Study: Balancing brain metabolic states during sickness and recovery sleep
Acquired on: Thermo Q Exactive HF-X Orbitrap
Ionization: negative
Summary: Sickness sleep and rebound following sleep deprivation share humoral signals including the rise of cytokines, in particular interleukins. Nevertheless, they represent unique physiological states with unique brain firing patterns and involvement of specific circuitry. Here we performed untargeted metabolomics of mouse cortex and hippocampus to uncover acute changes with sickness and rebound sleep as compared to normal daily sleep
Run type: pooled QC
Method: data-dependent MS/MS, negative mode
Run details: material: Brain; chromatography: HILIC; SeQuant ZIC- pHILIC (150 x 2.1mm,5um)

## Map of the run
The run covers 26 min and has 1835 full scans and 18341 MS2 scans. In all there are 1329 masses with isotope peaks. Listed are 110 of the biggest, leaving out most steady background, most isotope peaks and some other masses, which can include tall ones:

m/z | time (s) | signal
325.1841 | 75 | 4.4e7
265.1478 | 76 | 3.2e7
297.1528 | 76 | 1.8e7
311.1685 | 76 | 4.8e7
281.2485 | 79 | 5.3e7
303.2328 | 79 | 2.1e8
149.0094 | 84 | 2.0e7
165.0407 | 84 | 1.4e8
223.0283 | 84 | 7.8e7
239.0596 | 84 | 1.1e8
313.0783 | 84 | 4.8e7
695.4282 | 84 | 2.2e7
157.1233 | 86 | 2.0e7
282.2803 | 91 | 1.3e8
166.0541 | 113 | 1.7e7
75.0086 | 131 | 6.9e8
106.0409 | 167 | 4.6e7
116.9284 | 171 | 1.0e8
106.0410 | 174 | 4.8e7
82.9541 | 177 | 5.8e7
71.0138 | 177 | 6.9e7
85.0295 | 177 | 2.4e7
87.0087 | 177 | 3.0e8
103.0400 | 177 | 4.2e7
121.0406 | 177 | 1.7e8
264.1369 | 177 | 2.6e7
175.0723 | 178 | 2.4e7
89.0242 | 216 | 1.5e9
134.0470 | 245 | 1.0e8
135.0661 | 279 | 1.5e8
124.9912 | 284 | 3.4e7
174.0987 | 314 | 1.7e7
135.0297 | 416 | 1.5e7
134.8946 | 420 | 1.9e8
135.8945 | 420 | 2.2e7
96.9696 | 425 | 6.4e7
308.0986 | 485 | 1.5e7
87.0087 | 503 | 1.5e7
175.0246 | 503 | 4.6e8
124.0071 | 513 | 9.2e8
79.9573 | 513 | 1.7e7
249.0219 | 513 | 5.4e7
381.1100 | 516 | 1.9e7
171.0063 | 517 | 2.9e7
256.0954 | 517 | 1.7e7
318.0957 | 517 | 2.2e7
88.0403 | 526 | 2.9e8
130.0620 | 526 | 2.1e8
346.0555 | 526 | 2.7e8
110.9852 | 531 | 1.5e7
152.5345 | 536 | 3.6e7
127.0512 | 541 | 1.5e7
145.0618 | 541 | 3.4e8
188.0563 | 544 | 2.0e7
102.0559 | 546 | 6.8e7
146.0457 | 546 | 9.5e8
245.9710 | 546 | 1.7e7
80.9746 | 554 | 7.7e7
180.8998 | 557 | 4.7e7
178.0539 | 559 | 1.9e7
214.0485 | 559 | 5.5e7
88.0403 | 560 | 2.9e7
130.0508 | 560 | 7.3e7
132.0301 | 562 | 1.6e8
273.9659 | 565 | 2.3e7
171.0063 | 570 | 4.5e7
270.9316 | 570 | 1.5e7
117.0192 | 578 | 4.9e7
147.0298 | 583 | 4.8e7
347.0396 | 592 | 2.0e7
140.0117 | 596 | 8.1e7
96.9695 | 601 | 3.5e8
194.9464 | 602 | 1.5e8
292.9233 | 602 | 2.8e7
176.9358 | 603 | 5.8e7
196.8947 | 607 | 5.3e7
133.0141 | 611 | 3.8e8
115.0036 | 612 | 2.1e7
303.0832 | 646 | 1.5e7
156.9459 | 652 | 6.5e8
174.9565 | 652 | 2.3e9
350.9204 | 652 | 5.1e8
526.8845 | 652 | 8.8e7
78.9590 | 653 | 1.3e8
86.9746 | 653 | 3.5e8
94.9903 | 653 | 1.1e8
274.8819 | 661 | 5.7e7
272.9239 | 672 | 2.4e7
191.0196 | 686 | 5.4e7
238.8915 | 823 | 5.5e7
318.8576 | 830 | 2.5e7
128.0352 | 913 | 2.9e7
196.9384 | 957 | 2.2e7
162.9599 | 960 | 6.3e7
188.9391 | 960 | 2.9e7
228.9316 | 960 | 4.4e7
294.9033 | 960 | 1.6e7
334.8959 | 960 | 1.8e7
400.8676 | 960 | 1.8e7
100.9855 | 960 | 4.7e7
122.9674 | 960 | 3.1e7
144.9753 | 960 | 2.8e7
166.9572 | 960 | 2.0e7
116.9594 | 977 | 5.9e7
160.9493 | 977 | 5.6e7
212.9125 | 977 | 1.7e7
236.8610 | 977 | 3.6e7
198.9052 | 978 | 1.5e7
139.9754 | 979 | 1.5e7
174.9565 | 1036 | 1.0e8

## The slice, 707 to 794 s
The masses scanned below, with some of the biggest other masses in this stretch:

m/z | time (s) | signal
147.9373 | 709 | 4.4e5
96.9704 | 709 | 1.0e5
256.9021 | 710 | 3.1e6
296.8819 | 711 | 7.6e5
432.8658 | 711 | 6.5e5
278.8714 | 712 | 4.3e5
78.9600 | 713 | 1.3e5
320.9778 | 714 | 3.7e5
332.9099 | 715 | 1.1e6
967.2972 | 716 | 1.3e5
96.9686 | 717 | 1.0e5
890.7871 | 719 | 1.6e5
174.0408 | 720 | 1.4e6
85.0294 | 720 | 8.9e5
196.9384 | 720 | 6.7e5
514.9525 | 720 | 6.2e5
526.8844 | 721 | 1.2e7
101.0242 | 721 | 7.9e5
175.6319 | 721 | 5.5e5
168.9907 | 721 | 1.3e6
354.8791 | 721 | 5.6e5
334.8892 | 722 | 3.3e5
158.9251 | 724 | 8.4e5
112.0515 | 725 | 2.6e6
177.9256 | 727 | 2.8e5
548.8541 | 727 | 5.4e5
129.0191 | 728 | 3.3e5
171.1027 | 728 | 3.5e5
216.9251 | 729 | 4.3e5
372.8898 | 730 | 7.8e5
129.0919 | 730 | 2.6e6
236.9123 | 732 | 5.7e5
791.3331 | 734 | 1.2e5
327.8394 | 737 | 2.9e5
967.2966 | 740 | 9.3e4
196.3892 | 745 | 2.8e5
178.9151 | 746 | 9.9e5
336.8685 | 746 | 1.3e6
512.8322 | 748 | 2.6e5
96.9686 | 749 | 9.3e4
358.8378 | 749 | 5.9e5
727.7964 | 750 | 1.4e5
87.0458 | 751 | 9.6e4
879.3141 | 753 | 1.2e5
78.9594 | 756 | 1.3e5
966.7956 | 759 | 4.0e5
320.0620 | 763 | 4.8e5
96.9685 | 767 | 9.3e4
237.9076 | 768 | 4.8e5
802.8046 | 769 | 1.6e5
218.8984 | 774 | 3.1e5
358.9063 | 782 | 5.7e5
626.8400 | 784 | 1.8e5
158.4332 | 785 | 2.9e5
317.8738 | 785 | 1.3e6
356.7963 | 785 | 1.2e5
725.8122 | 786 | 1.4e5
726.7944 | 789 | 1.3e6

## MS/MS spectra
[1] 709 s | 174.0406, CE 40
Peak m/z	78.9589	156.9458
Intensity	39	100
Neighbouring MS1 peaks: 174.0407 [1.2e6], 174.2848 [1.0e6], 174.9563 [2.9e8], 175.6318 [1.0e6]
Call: Ion formula probably C6H8NO5-. Some main peaks are unassigned, so the spectrum may be mixed. The spectrum may be mixed.

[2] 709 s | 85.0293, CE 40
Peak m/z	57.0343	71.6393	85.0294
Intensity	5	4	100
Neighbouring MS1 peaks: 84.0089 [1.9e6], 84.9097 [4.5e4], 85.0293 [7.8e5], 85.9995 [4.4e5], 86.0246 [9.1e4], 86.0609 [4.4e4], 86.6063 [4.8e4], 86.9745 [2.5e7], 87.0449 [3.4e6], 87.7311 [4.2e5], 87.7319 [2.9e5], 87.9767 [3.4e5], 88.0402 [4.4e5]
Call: Ion C4H5O2-, likely [M-H]- of C4H6O2; structure open. This scan alone may not settle the call.
Candidates for C4H6O2 [M-H]-, with the chance of each: Methacrylic acid, C=C(C)C(=O)O, p=47%; Crotonic acid, CC=CC(=O)O, p=13%; not listed, p=40%

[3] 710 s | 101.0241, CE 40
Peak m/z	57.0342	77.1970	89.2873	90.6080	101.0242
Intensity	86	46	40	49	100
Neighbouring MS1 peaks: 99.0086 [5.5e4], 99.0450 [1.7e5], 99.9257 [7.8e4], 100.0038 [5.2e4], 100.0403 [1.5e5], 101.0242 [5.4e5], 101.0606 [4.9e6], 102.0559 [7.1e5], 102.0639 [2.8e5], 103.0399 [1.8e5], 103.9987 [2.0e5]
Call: Ion formula C4H5O3-; adduct and structure open. This scan alone may not settle the call. The spectrum may be mixed.

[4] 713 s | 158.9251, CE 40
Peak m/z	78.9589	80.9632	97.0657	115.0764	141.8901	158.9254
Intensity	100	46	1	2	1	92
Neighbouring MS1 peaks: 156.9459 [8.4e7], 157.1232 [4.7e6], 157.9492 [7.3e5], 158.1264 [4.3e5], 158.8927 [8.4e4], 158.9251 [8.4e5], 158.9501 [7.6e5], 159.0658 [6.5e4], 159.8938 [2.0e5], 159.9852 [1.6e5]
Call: Likely inorganic or metal-containing ion. The spectrum may be mixed.

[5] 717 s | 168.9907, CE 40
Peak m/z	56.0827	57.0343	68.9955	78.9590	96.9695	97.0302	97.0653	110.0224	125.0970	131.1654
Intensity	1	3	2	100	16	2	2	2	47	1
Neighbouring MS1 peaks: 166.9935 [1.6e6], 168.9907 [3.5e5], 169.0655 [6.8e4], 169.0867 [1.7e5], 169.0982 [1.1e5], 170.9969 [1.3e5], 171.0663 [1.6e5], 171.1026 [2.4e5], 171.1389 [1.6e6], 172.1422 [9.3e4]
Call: Ion C3H6O6P-, likely [M-H]- of C3H7O6P; structure open.
Candidates for C3H7O6P [M-H]-, with the chance of each: Glyceraldehyde 3-phosphate, O=CC(O)COP(=O)(O)O, p=44%; not listed, p=56%

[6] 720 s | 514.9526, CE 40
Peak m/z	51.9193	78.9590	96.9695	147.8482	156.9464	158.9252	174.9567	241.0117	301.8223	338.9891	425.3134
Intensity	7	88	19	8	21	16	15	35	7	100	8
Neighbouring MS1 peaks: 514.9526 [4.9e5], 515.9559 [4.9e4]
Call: Likely inorganic or metal-containing ion.

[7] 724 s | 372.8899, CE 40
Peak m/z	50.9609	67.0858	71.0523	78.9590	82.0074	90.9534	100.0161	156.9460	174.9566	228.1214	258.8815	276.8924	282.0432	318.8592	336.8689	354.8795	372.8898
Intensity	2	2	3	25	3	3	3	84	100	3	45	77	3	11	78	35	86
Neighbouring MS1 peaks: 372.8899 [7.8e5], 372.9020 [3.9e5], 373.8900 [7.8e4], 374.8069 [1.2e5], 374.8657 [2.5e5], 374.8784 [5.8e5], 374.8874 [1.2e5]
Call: Likely inorganic or metal-containing ion.

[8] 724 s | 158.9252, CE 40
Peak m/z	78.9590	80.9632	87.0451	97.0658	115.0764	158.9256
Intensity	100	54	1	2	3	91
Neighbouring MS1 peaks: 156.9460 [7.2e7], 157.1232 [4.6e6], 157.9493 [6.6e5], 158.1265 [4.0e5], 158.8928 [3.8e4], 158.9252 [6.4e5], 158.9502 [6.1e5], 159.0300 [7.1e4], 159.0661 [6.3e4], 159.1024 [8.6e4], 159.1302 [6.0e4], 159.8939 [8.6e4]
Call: Likely inorganic or metal-containing ion. The spectrum may be mixed.

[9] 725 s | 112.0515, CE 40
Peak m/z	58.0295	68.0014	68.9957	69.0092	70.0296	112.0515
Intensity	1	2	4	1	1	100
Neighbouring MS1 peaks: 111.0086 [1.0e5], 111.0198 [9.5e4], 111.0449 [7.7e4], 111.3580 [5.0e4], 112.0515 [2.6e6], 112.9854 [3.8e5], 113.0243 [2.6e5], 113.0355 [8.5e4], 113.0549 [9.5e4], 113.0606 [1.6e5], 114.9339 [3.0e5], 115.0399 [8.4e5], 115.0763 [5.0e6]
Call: Fragment formulas: 70.0296 C3H4NO-, 69.0092 C2HN2O-, 58.0295 C2H4NO-. Ion formula C4H6N3O-; adduct and structure open.

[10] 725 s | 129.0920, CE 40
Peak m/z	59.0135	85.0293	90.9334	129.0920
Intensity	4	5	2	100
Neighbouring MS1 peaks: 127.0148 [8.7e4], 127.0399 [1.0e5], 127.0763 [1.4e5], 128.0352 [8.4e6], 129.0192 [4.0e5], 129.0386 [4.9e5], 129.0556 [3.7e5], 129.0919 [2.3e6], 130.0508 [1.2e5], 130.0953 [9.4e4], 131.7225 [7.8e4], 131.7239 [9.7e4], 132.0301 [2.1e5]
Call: Ion C7H13O2-, likely [M-H]- of C7H14O2; structure open.
Candidates for C7H14O2 [M-H]-, with the chance of each: 3,4-dimethyl valeric acid, CC(C)C(C)CC(=O)O, p=6%; 2,2-Dimethylpentanoic acid, CCCC(C)(C)C(=O)O, p=4%; not listed, p=90%

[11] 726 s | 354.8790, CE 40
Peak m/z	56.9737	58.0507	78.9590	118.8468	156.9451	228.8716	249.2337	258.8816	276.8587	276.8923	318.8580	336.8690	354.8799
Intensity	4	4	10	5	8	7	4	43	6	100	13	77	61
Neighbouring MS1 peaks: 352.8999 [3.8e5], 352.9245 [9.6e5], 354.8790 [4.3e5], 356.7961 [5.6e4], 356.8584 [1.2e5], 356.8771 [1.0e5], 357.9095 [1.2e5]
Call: Likely inorganic or metal-containing ion.

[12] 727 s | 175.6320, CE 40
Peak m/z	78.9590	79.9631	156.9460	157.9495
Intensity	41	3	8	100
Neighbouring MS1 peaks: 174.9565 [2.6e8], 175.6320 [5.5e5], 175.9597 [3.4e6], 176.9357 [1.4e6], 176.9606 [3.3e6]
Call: Likely inorganic or metal-containing ion. The spectrum may be mixed.

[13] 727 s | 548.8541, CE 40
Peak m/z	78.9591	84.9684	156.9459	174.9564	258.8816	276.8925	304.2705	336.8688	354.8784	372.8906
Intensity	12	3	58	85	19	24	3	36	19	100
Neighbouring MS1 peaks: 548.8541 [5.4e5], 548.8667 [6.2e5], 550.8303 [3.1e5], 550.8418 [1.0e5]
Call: Likely inorganic or metal-containing ion. The spectrum may be mixed.

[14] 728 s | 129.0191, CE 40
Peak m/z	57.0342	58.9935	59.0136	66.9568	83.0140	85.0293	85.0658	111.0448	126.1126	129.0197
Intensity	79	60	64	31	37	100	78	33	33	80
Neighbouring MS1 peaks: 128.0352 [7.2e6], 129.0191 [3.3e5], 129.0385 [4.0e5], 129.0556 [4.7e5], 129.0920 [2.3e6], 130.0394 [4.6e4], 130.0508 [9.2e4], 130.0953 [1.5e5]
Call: Fragment formulas: 85.0293 C4H5O2-, 59.0136 C2H3O2-, 57.0342 C3H5O-. Ion formula C5H5O4-; adduct and structure open.

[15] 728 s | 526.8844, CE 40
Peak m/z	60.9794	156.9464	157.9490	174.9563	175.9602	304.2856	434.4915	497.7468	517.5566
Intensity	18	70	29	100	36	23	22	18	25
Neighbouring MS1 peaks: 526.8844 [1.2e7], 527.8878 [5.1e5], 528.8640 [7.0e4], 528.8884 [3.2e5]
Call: Likely inorganic or metal-containing ion.

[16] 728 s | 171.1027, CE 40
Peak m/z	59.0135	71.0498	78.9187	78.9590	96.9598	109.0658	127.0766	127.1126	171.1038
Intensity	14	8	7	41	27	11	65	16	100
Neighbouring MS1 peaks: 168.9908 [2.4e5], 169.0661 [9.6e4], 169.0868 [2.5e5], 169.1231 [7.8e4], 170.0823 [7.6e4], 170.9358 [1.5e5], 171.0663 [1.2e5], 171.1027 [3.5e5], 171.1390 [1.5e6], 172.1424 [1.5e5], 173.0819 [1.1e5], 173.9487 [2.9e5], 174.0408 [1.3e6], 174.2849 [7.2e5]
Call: Fragments: 127.1126 C8H15O-, 127.0766 C7H11O2-, 59.0135 C2H3O2-. Ion formula C9H15O3-; adduct and structure open.

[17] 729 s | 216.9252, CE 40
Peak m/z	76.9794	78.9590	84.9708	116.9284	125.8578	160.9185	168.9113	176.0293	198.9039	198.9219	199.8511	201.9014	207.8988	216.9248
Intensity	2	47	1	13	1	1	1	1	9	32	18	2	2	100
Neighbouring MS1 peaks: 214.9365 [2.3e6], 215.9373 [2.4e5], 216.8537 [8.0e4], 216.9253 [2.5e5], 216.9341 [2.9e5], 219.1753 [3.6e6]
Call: Likely inorganic or metal-containing ion. The spectrum may be mixed.

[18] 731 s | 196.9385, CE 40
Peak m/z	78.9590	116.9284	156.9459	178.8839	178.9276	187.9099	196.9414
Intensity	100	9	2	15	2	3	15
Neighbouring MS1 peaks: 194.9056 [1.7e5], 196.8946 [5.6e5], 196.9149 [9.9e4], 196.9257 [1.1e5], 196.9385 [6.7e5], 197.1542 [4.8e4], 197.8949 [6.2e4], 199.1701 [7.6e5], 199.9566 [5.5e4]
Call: Likely Medronic acid, O=P(O)(O)CP(=O)(O)O (CH6O6P2, [M+Na-2H]-). Another ion of the same compound would help confirm this. The spectrum may be mixed.

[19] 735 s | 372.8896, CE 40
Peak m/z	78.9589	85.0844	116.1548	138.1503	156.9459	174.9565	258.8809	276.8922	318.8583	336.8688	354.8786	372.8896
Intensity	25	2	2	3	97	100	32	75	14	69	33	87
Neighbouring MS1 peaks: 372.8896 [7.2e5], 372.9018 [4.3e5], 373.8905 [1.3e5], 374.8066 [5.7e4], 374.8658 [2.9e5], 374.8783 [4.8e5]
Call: Likely inorganic or metal-containing ion.

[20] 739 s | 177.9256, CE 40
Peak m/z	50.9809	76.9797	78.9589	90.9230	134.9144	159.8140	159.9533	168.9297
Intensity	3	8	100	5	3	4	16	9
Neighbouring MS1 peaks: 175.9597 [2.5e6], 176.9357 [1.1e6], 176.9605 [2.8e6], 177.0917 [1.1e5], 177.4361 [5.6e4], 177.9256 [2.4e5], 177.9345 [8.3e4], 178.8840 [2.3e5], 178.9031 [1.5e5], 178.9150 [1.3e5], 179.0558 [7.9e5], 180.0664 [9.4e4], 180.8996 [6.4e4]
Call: Likely inorganic or metal-containing ion.

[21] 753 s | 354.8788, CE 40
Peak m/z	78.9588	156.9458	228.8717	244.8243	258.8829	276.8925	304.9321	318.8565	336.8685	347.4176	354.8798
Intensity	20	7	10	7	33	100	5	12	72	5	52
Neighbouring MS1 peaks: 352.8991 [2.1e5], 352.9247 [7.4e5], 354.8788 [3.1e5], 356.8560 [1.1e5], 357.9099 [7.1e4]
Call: Likely inorganic or metal-containing ion.

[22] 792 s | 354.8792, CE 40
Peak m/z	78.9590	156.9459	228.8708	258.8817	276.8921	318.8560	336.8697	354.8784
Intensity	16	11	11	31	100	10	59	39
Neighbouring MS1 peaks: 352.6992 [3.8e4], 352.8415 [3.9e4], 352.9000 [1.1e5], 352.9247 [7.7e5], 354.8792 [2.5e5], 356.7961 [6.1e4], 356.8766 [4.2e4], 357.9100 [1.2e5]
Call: Likely inorganic or metal-containing ion.

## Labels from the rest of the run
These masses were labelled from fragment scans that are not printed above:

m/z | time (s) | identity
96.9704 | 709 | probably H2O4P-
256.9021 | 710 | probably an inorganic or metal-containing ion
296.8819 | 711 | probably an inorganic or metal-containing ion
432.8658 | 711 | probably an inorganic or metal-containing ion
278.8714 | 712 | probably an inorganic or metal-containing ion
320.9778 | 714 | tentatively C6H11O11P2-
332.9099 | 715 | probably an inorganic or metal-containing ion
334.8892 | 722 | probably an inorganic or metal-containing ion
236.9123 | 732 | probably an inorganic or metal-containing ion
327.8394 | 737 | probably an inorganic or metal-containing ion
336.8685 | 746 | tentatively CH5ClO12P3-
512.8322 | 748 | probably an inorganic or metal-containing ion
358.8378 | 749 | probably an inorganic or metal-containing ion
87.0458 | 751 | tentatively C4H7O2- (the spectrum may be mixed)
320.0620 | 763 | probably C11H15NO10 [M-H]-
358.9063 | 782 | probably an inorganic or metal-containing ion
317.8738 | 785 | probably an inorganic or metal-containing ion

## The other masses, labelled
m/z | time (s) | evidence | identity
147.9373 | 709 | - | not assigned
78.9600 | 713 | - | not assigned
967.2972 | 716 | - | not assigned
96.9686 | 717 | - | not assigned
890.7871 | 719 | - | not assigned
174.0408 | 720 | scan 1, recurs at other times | tentatively C6H8NO5- (the spectrum may be mixed) (perhaps background, or a peak's tail)
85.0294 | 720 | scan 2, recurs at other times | probably C4H6O2 [M-H]- (perhaps background, or a peak's tail)
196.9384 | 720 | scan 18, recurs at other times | likely Medronic acid, CH6O6P2 [M+Na-2H]- (the spectrum may be mixed) (perhaps background, or a peak's tail)
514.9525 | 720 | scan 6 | probably an inorganic or metal-containing ion
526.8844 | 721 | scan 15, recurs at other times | probably an inorganic or metal-containing ion (perhaps background, or a peak's tail)
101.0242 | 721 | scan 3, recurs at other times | probably C4H5O3- (the spectrum may be mixed) (perhaps background, or a peak's tail)
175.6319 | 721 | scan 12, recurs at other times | probably an inorganic or metal-containing ion (perhaps background, or a peak's tail)
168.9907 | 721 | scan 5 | probably C3H7O6P [M-H]-
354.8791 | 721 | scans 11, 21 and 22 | probably an inorganic or metal-containing ion
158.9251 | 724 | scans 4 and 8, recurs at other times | probably an inorganic or metal-containing ion (perhaps background, or a peak's tail)
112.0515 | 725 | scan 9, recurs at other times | C4H6N3O- (perhaps background, or a peak's tail)
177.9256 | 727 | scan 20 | probably an inorganic or metal-containing ion
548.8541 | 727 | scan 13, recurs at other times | probably an inorganic or metal-containing ion (perhaps background, or a peak's tail)
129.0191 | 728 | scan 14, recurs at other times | C5H5O4- (perhaps background, or a peak's tail)
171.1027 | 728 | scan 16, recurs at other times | C9H15O3- (perhaps background, or a peak's tail)
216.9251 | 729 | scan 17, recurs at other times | probably an inorganic or metal-containing ion (perhaps background, or a peak's tail)
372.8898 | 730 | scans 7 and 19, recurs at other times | probably an inorganic or metal-containing ion (perhaps background, or a peak's tail)
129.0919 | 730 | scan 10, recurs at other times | probably C7H14O2 [M-H]- (perhaps background, or a peak's tail)
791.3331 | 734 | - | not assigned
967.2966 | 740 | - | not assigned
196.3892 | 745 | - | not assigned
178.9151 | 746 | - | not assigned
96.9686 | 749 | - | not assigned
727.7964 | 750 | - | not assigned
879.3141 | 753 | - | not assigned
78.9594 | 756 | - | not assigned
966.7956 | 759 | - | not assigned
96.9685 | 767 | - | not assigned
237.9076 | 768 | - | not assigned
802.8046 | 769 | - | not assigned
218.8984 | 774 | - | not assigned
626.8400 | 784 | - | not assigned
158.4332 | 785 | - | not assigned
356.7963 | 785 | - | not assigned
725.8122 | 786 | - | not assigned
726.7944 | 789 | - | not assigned